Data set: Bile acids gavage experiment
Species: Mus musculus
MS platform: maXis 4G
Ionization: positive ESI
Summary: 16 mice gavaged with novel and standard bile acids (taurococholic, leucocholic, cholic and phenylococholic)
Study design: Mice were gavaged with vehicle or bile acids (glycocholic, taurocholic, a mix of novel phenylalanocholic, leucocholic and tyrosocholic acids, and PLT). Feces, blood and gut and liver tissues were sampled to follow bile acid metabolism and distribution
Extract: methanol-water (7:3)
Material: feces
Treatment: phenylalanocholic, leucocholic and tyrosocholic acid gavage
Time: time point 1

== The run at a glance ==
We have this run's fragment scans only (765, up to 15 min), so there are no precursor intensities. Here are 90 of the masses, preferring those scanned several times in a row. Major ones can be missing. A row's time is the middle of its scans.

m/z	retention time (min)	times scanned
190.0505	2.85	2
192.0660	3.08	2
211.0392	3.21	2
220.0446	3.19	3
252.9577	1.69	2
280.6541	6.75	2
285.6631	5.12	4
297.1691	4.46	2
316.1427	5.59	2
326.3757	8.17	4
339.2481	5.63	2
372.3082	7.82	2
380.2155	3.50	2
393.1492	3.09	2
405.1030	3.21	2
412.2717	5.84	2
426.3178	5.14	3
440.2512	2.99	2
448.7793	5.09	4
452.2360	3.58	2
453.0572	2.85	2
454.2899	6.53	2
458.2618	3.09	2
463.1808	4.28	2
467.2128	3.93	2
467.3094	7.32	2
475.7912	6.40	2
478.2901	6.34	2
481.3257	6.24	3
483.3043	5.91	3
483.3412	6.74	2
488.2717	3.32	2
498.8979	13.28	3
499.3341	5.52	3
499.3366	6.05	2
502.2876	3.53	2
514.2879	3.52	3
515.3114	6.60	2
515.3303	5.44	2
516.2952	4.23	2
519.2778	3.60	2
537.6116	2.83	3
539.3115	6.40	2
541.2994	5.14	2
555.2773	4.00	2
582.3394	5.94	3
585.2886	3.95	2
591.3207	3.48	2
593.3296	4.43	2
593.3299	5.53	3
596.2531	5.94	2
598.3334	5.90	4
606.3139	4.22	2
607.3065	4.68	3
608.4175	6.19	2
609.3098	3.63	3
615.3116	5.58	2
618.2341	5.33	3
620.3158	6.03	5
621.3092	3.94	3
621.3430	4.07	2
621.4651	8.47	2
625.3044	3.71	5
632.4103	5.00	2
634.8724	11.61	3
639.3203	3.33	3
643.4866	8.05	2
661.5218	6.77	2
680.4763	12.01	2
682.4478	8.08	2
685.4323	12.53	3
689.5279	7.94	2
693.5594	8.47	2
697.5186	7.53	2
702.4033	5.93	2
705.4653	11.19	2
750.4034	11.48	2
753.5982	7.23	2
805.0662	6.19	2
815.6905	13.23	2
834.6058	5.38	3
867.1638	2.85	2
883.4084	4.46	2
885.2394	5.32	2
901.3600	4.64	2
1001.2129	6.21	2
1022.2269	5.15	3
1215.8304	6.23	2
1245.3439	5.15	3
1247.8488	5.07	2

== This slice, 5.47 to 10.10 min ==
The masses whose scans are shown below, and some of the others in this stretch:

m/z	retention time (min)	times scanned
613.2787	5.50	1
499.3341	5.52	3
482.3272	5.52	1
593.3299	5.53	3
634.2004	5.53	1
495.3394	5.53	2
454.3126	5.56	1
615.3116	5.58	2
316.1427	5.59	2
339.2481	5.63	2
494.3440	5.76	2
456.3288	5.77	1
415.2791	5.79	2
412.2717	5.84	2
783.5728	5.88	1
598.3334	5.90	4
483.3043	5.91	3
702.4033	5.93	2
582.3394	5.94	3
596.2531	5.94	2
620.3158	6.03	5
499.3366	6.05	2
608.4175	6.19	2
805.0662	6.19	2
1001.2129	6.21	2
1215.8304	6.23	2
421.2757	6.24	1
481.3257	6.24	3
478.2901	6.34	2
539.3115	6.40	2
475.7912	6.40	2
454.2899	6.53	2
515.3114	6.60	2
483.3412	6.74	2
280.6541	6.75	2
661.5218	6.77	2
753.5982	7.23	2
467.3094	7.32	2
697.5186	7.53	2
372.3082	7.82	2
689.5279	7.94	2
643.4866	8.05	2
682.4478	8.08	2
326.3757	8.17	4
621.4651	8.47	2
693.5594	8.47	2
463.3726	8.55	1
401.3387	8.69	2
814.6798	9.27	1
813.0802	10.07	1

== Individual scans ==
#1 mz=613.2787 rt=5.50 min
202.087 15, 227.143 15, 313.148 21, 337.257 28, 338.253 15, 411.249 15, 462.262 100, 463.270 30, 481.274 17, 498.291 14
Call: Ion formula probably C26H49N2O10S2+. Confidence 0.64.
Ranked candidates for C26H45NO10S2 [M+NH4]+:
  3-Sulfocholyltaurine, CC(CCC(=O)NCCS(=O)(=O)O)C1CCC2C3C(O)CC4CC(OS(=O)(=O)O)CCC4(C)C3CC(O)C12C 0.39
  CC(CCC(=O)NCCS(=O)(=O)O)C1CCC2C3C(OS(=O)(=O)O)CC4CC(O)CCC4(C)C3CC(O)C12C 0.05
  none of these 0.56

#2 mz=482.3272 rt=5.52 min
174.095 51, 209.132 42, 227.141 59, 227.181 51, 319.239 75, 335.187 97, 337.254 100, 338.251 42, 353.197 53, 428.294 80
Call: Likely formula C27H47NO4S ([M+H]+, ion C27H48NO4S+). Confidence 0.91. Likely class: Steroids and steroid derivatives. This scan alone may not settle the call.
Ranked candidates for C27H47NO4S [M+H]+:
  CSCCNC(=O)CCC(C)C1CCC2C3C(O)CC4CC(O)CCC4(C)C3CC(O)C12C 0.47
  CSCCNC(=O)CCC(C)C1CCC2C3C(O)C(O)C4CC(O)CCC4(C)C3CCC12C 0.08
  none of these 0.45

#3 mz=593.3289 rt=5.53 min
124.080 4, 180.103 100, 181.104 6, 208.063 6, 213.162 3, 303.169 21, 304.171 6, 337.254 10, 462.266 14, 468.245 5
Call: Tentatively Urobilinogen, CCC1=C(C)C(Cc2[nH]c(Cc3[nH]c(CC4NC(=O)C(C)=C4CC)c(C)c3CCC(=O)O)c(CCC(=O)O)c2C)NC1=O (C33H44N4O6, [M+H]+). Confidence 0.60. Likely class: Tetrapyrroles and derivatives.
Ranked candidates for C33H44N4O6 [M+H]+:
  Urobilinogen, CCC1=C(C)C(Cc2[nH]c(Cc3[nH]c(CC4NC(=O)C(C)=C4CC)c(C)c3CCC(=O)O)c(CCC(=O)O)c2C)NC1=O 0.60
  CCC1=C(C)C(Cc2[nH]c(Cc3[nH]c(CC4NC(=O)C(CC)=C4C)c(C)c3CCC(=O)O)c(CCC(=O)O)c2C)NC1=O 0.06
  none of these 0.34

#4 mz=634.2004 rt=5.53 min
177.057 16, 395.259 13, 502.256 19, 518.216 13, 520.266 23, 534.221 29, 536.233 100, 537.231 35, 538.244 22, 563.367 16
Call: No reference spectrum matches. No formula scored well.

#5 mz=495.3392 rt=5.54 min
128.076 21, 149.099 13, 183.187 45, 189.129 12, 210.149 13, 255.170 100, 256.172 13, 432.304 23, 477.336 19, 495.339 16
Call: Ion formula probably C27H47N2O6+. Confidence 0.83.

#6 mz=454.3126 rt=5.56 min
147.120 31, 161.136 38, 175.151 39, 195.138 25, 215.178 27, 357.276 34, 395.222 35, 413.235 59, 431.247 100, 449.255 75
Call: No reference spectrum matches. No formula scored well.

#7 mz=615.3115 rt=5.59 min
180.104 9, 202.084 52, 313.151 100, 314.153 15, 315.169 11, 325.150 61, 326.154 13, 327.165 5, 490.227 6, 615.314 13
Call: Elutes with scan 3, and the two masses fit one molecule, C33H44N4O6, as [M+H]+ there and [M+Na]+ here. Likely Urobilinogen, CCC1=C(C)C(Cc2[nH]c(Cc3[nH]c(CC4NC(=O)C(C)=C4CC)c(C)c3CCC(=O)O)c(CCC(=O)O)c2C)NC1=O (C33H44N4O6, [M+Na]+). Confidence 0.71. Likely class: Tetrapyrroles and derivatives.
Ranked candidates for C33H44N4O6 [M+Na]+:
  Urobilinogen, CCC1=C(C)C(Cc2[nH]c(Cc3[nH]c(CC4NC(=O)C(C)=C4CC)c(C)c3CCC(=O)O)c(CCC(=O)O)c2C)NC1=O 0.71
  CCC1=C(C)C(Cc2[nH]c(Cc3[nH]c(CC4NC(=O)C(CC)=C4C)c(C)c3CCC(=O)O)c(CCC(=O)O)c2C)NC1=O 0.08
  none of these 0.21

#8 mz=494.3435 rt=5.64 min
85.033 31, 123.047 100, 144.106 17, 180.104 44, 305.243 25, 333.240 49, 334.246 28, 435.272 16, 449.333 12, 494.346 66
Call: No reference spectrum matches. No formula scored well. Mass differences fit C3H9N to 435.272.

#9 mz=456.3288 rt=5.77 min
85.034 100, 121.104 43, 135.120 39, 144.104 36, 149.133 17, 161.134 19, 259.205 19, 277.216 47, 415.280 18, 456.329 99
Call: Ion formula probably C25H46NO6+. Some main peaks are unassigned, so the spectrum may be mixed.

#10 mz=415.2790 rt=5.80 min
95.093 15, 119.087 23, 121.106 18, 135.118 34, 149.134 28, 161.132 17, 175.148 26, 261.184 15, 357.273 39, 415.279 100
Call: Ion formula C24H40NaO4+; adduct and structure open. This scan alone may not settle the call.

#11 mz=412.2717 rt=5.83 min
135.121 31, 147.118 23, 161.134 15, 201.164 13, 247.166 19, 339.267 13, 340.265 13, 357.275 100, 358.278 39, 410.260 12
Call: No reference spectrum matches. No formula scored well. Fragments with one fitting formula: 161.134 C12H17+.

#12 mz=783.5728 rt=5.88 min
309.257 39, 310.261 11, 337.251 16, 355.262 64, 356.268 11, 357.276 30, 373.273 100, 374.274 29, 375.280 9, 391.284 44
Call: Ion formula probably C48H79O8+. This spectrum alone may not be enough to confirm it. Confidence 0.58.
Ranked candidates for C48H78O8 [M+H]+:
  CC(CCC(=O)O)C1CCC2C3C(O)CC4CC(OC(=O)CCC(C)C5CCC6C7C(O)CC8CC(O)CCC8(C)C7CC(O)C56C)CCC4(C)C3CCC12C 0.20
  CC(CCC(=O)OC1CCC2(C)C(C1)CC(O)C1C2CC(O)C2(C)C(C(C)CCC(=O)O)CCC12)C1CCC2C3CCC4CC(O)CCC4(C)C3CC(O)C12C 0.05
  CC(CCC(=O)OC1CCC2(C)C(C1)CC(O)C1C2CC(O)C2(C)C(C(C)CCC(=O)O)CCC12)C1CCC2C3C(O)CC4CC(O)CCC4(C)C3CCC12C 0.04
  none of these 0.71

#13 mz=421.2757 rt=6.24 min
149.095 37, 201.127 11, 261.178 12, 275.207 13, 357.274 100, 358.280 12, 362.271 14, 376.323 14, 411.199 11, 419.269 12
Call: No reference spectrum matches. No formula scored well.

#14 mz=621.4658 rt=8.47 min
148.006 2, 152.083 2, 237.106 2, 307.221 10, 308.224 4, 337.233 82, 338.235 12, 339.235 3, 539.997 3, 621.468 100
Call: Ion formula probably C35H66NaO7+. This scan alone may not settle the call. Confidence 0.78.

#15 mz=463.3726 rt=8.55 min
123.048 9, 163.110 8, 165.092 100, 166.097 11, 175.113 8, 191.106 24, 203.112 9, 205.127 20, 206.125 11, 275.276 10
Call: Ion formula probably C29H51O4+. Confidence 0.56.
Ranked candidates for C29H50O4 [M+H]+:
  Cc1c(C)c2c(c(C)c1O)CCC(C)(CCCC(C)CC(O)CC(C)CCCC(C)(C)O)O2 0.11
  Cc1c(C)c2c(c(C)c1O)CCC(C)(CCC(O)C(C)(O)CCCC(C)CCCC(C)C)O2 (in silico) 0.04
  none of these 0.85

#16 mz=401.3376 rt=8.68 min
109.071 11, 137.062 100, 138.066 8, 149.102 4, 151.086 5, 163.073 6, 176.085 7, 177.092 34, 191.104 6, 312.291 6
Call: Ion formula C27H45O2+; adduct and structure open. This scan alone may not settle the call. Some main peaks are unassigned, so the spectrum may be mixed.

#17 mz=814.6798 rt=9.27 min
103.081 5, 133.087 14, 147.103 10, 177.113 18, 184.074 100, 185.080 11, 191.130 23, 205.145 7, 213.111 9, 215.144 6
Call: Tentatively the lipid SM 42:2;O2 (C47H93N2O6P, [M+H]+). The selected precursor is its M+1 isotope peak. Confidence 0.52.

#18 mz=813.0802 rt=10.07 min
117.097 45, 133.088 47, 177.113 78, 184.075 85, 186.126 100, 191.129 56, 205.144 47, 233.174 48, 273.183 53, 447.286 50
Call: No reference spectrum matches. No formula scored well.

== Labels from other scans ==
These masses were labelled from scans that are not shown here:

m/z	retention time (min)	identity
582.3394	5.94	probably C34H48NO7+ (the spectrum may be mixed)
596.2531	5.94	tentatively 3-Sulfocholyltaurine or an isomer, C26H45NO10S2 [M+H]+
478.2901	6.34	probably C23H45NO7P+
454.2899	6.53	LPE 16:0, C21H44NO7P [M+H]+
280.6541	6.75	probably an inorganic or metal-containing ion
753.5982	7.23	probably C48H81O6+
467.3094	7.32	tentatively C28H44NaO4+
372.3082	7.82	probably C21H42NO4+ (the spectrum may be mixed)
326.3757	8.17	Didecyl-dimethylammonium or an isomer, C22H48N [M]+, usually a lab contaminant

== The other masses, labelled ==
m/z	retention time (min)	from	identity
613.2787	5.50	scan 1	tentatively C26H49N2O10S2+
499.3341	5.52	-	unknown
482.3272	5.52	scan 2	probably C27H47NO4S [M+H]+
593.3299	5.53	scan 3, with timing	probably [M+H]+ of the molecule that gives 615.3116 (likely Urobilinogen)
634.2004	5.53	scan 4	unknown
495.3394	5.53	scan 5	tentatively C27H47N2O6+
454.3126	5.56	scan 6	unknown
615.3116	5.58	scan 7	likely Urobilinogen, C33H44N4O6 [M+Na]+
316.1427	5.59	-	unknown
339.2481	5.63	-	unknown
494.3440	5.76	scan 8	unknown
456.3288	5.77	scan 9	tentatively C25H46NO6+ (the spectrum may be mixed)
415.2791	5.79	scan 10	probably C24H40NaO4+
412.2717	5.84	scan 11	unknown
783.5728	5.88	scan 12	tentatively C48H79O8+
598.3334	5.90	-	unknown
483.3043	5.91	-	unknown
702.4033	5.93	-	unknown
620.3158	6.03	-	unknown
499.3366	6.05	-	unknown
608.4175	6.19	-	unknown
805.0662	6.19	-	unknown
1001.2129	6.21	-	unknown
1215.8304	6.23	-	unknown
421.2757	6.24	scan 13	unknown
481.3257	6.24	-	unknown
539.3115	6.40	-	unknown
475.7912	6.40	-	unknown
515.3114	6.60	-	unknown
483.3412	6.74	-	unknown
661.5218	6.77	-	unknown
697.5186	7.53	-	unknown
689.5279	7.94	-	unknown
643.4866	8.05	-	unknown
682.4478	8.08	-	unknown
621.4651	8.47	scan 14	tentatively C35H66NaO7+
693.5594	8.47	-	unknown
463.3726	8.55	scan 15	tentatively C29H51O4+
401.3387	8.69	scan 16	probably C27H45O2+ (the spectrum may be mixed)
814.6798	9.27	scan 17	perhaps an isotope peak of C47H94N2O6P+
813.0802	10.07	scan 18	unknown

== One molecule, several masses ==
- At 5.58 min, 2 masses probably come from one molecule, likely Urobilinogen (C33H44N4O6): 615.3116 [M+Na]+ and 593.3299 [M+H]+.